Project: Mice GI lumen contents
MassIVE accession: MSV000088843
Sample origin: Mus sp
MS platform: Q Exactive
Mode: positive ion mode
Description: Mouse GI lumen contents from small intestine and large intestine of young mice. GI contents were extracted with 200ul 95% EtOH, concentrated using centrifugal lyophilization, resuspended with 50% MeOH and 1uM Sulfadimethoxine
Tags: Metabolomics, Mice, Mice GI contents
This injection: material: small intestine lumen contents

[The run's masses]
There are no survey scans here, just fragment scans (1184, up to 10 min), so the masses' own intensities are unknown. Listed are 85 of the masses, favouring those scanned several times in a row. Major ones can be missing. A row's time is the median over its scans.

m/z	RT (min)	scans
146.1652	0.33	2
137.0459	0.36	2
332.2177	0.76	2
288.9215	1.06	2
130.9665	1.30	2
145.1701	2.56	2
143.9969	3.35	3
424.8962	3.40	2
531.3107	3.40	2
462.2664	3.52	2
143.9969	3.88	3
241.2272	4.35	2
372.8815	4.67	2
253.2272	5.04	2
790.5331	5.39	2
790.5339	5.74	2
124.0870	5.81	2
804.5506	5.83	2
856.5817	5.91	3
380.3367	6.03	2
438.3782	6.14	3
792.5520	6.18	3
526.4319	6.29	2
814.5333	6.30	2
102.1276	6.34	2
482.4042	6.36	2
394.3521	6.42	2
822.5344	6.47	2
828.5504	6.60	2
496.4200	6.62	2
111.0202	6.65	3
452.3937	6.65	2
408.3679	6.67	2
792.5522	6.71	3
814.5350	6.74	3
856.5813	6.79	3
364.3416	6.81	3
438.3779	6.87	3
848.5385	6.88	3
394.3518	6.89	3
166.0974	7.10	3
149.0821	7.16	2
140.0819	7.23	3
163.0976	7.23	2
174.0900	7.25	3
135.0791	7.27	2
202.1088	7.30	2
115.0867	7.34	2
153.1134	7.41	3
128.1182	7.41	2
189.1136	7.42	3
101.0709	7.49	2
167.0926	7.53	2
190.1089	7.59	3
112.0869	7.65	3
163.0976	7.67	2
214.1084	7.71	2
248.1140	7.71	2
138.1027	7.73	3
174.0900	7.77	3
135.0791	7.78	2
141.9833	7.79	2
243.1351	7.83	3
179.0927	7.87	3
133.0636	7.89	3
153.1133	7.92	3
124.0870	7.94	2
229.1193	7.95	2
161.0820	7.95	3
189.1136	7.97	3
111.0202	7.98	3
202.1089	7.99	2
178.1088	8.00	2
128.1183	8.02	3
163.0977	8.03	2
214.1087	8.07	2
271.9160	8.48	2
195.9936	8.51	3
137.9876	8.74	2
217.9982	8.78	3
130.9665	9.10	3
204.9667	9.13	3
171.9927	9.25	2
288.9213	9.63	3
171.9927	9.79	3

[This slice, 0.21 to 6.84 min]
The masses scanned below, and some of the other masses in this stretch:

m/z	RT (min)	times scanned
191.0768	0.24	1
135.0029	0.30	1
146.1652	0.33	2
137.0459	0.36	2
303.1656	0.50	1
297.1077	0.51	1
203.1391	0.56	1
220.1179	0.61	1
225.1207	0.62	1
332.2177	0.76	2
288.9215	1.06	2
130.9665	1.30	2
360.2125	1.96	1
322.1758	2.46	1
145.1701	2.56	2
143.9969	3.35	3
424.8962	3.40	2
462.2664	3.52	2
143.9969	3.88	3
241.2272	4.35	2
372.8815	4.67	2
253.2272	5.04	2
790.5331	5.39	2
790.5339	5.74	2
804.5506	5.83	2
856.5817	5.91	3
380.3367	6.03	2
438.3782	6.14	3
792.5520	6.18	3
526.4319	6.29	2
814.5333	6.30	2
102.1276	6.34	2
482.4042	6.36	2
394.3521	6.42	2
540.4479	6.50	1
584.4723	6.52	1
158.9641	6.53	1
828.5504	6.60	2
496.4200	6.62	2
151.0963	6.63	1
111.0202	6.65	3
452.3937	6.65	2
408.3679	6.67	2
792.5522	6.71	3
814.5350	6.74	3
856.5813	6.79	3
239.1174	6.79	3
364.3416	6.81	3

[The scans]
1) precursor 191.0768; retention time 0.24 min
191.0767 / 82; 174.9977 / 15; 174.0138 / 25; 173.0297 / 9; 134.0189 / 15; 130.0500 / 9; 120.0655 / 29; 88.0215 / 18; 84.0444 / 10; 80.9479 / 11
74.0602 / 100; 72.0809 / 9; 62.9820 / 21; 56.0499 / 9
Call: Low-mass fragments fit 120.0655 C4H10NO3+.

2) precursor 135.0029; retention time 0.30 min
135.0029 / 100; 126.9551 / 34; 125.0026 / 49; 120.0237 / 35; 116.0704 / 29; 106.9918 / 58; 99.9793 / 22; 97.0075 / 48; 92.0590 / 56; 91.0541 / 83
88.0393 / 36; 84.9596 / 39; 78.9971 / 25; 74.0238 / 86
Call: No annotation.

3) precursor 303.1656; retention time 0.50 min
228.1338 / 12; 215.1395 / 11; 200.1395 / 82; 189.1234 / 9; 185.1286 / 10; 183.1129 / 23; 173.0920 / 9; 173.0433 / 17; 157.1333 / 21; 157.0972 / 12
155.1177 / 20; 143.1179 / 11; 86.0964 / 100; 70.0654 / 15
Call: Tentative composition C12H23N4O5+. This scan alone may not settle the call.
Assigned peaks: 228.1338 C10H18N3O3+ (C2H5NO2 lost); 215.1395 C10H19N2O3+ (C2H4N2O2 lost); 200.1395 C9H18N3O2+ (C3H5NO3 lost); 189.1234 C8H17N2O3+ (C4H6N2O2 lost); 185.1286 C9H17N2O2+ (C3H6N2O3 lost); 183.1129 C9H15N2O2+ (C3H8N2O3 lost); 173.0920 C7H13N2O3+ (C5H10N2O2 lost); 173.0433 C5H7N3O4+•; 157.1333 C8H17N2O+ (C4H6N2O4 lost); 157.0972 C7H13N2O2+ (C5H10N2O3 lost); 155.1177 C8H15N2O+ (C4H8N2O4 lost); 143.1179 C7H15N2O+ (C5H8N2O4 lost); 86.0964 C5H12N+; 70.0654 C4H8N+

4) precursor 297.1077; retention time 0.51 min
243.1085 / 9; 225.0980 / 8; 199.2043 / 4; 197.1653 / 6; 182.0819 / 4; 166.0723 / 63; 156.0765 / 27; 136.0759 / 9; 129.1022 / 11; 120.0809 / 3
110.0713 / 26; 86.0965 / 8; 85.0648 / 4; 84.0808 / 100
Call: Low-mass fragments fit 166.0723 C6H8N5O+, 156.0765 C6H10N3O2+, 136.0759 C8H10NO+, 129.1022 C6H13N2O+, 110.0713 C5H8N3+, 86.0965 C5H12N+, 84.0808 C5H10N+.

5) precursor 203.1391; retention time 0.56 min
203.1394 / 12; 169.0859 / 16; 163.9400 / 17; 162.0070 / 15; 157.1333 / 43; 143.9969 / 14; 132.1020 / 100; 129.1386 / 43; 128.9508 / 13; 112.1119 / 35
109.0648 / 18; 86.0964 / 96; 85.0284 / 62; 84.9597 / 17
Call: Tentatively Ala-Leu, CC(C)CC(NC(=O)C(C)N)C(=O)O or a related isomer (C9H18N2O3, [M+H]+). Likely class: Carboxylic acids and derivatives.
Assigned peaks: 203.1394 C9H19N2O3+ (precursor); 157.1333 C8H17N2O+ (CH2O2 lost); 132.1020 C6H14NO2+ (C3H5NO lost); 129.1386 C7H17N2+ (C2H2O3 lost); 112.1119 C7H14N+ (C2H5NO3 lost); 109.0648 C7H9O+; 86.0964 C5H12N+ (C4H7NO3 lost); 85.0284 C4H5O2+ (C5H14N2O lost)

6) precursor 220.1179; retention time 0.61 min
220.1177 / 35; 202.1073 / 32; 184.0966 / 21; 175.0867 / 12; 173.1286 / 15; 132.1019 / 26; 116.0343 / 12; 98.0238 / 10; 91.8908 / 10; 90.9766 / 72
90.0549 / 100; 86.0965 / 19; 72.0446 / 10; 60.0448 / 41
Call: Likely pantothenic acid, CC(C)(CO)C(O)C(=O)NCCC(=O)O (C9H17NO5, [M+H]+).
Assigned peaks: 220.1177 C9H18NO5+ (precursor); 202.1073 C9H16NO4+ (H2O lost); 184.0966 C9H14NO3+ (2 H2O lost); 132.1019 C6H14NO2+ (C3H4O3 lost); 116.0343 C4H6NO3+ (C5H12O2 lost); 98.0238 C4H4NO2+; 90.0549 C3H8NO2+ (C6H10O3 lost); 86.0965 C5H12N+ (C4H6O5 lost); 72.0446 C3H6NO+ (C6H12O4 lost); 60.0448 C2H6NO+ (C7H12O4 lost)
Possible structures for C9H17NO5 [M+H]+ (probability): 0.85 pantothenic acid, CC(C)(CO)C(O)C(=O)NCCC(=O)O; 0.15 other

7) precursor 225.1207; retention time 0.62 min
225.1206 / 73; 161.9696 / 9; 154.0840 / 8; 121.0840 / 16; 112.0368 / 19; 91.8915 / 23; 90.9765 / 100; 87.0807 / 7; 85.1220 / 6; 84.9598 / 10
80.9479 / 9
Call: Elutes with scan 5, and the two masses fit one molecule, C9H18N2O3, as [M+H]+ there and [M+Na]+ here. So this ion is probably C9H18N2NaO3+.

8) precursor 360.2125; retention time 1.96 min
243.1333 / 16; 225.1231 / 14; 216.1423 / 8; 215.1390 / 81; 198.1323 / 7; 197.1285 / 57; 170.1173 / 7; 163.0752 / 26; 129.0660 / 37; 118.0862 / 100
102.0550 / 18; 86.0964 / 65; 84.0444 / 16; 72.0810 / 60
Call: Tentatively Glu-Ile-Val, CCC(C)C(NC(=O)C(N)CCC(=O)O)C(=O)NC(C(=O)O)C(C)C or a related isomer (C16H29N3O6, [M+H]+). Likely class: Polypeptides.
Assigned peaks: 243.1333 C11H19N2O4+ (C5H11NO2 lost); 225.1231 C11H17N2O3+ (C5H13NO3 lost); 215.1390 C10H19N2O3+ (C6H11NO3 lost); 197.1285 C10H17N2O2+ (C6H13NO4 lost); 170.1173 C9H16NO2+ (C7H14N2O4 lost); 163.0752 C10H11O2+; 129.0660 C5H9N2O2+; 118.0862 C5H12NO2+; 102.0550 C4H8NO2+; 86.0964 C5H12N+; 84.0444 C4H6NO+; 72.0810 C4H10N+
Possible structures for C16H29N3O6 [M+H]+ (probability): 0.34 Glu-Ile-Val, CCC(C)C(NC(=O)C(N)CCC(=O)O)C(=O)NC(C(=O)O)C(C)C; 0.09 Glu-Leu-Val, CC(C)CC(NC(=O)C(N)CCC(=O)O)C(=O)NC(C(=O)O)C(C)C; 0.57 other

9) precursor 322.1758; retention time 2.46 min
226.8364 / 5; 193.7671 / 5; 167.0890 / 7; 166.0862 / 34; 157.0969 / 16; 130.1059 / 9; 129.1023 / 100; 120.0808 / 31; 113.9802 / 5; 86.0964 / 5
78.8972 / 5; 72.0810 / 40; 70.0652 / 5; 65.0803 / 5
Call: Tentatively Val-Gly-Phe, CC(C)C(N)C(=O)NCC(=O)NC(Cc1ccccc1)C(=O)O or a related isomer (C16H23N3O4, [M+H]+). Likely class: Polypeptides.
Assigned peaks: 166.0862 C9H12NO2+ (C7H12N2O2 lost); 157.0969 C7H13N2O2+ (C9H11NO2 lost); 129.1023 C6H13N2O+ (C10H11NO3 lost); 120.0808 C8H10N+; 86.0964 C5H12N+; 72.0810 C4H10N+; 70.0652 C4H8N+

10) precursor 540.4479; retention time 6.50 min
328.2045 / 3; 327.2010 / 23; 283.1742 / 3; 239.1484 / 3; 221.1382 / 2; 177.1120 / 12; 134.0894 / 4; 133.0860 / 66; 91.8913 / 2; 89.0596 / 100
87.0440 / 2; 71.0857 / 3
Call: Tentatively CCCCCCCCCCCCCCOCCOCCOCCOCCOCCOCCOCCO or a related isomer (C28H58O8, [M+NH4]+). Likely class: Organooxygen compounds.
Assigned peaks: 327.2010 C14H31O8+

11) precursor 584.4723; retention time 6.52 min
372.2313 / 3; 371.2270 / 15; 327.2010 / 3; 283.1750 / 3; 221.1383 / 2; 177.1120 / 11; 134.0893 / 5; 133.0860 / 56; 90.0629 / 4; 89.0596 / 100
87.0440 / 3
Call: Tentatively CCCCCCCCCCCCCCOCCOCCOCCOCCOCCOCCOCCOCCO or a related isomer (C30H62O9, [M+NH4]+). Likely class: Organooxygen compounds.
Assigned peaks: 371.2270 C16H35O9+; 177.1120 C8H17O4+; 133.0860 C6H13O3+; 89.0596 C4H9O2+

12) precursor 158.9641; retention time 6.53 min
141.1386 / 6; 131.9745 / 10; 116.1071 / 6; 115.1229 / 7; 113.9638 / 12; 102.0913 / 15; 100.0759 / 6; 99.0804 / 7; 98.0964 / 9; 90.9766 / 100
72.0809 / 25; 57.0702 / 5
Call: Likely salt cluster ion. This scan alone may not settle the call.

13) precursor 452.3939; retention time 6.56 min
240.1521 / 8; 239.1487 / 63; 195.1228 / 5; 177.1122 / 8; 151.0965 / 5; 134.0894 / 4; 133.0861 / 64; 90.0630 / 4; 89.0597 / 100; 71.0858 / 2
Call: [M+NH4]+ of C24H50O6; probably CCCCCCCCCCCCCCOCCOCCOCCOCCOCCO or a near isomer. Likely class: Organooxygen compounds.
Assigned peaks: 239.1487 C10H23O6+; 195.1228 C8H19O5+; 151.0965 C6H15O4+

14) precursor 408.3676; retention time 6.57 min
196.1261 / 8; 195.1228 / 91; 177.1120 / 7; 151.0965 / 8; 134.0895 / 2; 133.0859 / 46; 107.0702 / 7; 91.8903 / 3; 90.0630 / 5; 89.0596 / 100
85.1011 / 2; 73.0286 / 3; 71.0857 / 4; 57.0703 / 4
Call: Tentatively 2-[2-[2-(2-tetradecoxyethoxy)ethoxy]ethoxy]ethanol, CCCCCCCCCCCCCCOCCOCCOCCOCCO or a related isomer (C22H46O5, [M+NH4]+). Likely class: Organooxygen compounds.
Assigned peaks: 195.1228 C8H19O5+; 151.0965 C6H15O4+; 107.0702 C4H11O3+; 57.0703 C4H9+

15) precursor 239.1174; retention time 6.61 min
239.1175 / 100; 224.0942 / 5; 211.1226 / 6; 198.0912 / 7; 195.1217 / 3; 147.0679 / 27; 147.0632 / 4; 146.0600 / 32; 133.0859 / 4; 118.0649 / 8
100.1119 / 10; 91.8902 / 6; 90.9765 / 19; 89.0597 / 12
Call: C15H15N2O+; most likely C15H14N2O as [M+H]+. No structure assigned. This scan alone may not settle the call.
Assigned peaks: 239.1175 C15H15N2O+ (precursor); 224.0942 C14H12N2O+•; 211.1226 C14H15N2+ (CO lost); 198.0912 C13H12NO+ (C2H3N lost); 147.0679 C9H9NO+•; 146.0600 C9H8NO+ (C6H7N lost); 118.0649 C8H8N+ (C7H7NO lost)
Possible structures for C15H14N2O [M+H]+ (probability): 0.09 1-methyl-3-(pyridin-4-ylmethyl)-3H-indol-2-one, CN1C(=O)C(Cc2ccncc2)c2ccccc21; 0.03 1-methyl-3-(pyridin-3-ylmethyl)-3H-indol-2-one, CN1C(=O)C(Cc2cccnc2)c2ccccc21; 0.88 other

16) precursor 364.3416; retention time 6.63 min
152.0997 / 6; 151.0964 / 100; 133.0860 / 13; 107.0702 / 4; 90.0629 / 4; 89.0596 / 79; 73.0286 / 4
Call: Tentatively 2-[2-(2-tetradecoxyethoxy)ethoxy]ethanol, CCCCCCCCCCCCCCOCCOCCOCCO or a related isomer (C20H42O4, [M+NH4]+). Likely class: Organooxygen compounds.
Assigned peaks: 151.0964 C6H15O4+; 73.0286 C3H5O2+

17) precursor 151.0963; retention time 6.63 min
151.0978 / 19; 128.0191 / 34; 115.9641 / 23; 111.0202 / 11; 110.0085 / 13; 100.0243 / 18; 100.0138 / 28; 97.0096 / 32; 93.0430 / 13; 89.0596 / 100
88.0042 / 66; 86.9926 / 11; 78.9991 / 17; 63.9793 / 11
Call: Tentatively Triethylene glycol, OCCOCCOCCO (C6H14O4, [M+H]+). Much of the strong signal is not assigned to this ion.

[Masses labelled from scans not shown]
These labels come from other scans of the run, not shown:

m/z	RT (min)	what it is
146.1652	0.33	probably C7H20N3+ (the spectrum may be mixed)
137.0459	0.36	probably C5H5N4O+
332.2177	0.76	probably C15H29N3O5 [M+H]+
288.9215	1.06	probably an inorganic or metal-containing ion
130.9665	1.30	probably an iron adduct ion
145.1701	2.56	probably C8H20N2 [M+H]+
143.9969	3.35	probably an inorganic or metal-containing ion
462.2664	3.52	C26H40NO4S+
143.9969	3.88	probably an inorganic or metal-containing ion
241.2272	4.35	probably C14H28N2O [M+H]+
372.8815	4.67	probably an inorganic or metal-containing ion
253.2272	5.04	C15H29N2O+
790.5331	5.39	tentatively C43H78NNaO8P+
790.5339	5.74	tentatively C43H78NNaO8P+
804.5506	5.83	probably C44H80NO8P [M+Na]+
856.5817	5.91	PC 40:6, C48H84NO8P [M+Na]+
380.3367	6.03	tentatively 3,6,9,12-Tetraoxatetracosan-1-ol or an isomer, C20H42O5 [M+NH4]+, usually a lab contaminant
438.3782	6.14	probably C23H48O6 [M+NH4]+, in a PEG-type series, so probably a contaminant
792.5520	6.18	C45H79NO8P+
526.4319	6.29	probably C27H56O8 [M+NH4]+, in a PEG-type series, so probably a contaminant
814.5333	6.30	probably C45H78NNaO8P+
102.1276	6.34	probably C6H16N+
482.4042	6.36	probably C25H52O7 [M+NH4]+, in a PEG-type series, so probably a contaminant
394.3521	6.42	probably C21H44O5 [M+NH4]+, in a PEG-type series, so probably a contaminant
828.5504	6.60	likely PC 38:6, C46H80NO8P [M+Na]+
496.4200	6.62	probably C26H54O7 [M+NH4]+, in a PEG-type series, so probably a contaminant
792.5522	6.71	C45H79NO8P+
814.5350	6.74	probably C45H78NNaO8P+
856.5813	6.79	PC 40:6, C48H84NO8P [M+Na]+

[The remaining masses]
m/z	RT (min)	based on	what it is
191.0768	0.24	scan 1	unknown
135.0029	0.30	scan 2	unknown
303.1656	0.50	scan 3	tentatively C12H23N4O5+
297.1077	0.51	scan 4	unknown
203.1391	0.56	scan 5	tentatively Ala-Leu or an isomer, C9H18N2O3 [M+H]+
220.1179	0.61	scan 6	likely pantothenic acid, C9H17NO5 [M+H]+
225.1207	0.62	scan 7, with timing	probably [M+Na]+ of the molecule that gives 203.1391 (tentatively Ala-Leu or an isomer)
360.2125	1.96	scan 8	tentatively Glu-Ile-Val or an isomer, C16H29N3O6 [M+H]+
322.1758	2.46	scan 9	tentatively Val-Gly-Phe or an isomer, C16H23N3O4 [M+H]+
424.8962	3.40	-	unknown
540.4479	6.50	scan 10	tentatively CCCCCCCCCCCCCCOCCOCCOCCOCCOCCOCCOCCO or an isomer, C28H58O8 [M+NH4]+, usually a lab contaminant
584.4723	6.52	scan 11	tentatively CCCCCCCCCCCCCCOCCOCCOCCOCCOCCOCCOCCOCCO or an isomer, C30H62O9 [M+NH4]+, usually a lab contaminant
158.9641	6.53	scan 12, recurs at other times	probably a salt cluster ion (perhaps background, or a peak's tail)
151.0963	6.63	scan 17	tentatively Triethylene glycol, C6H14O4 [M+H]+ (the spectrum may be mixed), usually a lab contaminant
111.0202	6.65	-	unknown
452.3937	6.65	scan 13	likely CCCCCCCCCCCCCCOCCOCCOCCOCCOCCO or an isomer, C24H50O6 [M+NH4]+, usually a lab contaminant
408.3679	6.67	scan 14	tentatively 2-[2-[2-(2-tetradecoxyethoxy)ethoxy]ethoxy]ethanol or an isomer, C22H46O5 [M+NH4]+, usually a lab contaminant
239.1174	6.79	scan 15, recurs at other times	probably C15H14N2O [M+H]+ (perhaps background, or a peak's tail)
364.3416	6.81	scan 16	tentatively 2-[2-(2-tetradecoxyethoxy)ethoxy]ethanol or an isomer, C20H42O4 [M+NH4]+, usually a lab contaminant

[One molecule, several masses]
- At 0.56 min, 2 masses probably come from one molecule, tentatively Ala-Leu or an isomer (C9H18N2O3): 203.1391 [M+H]+ and 225.1207 [M+Na]+.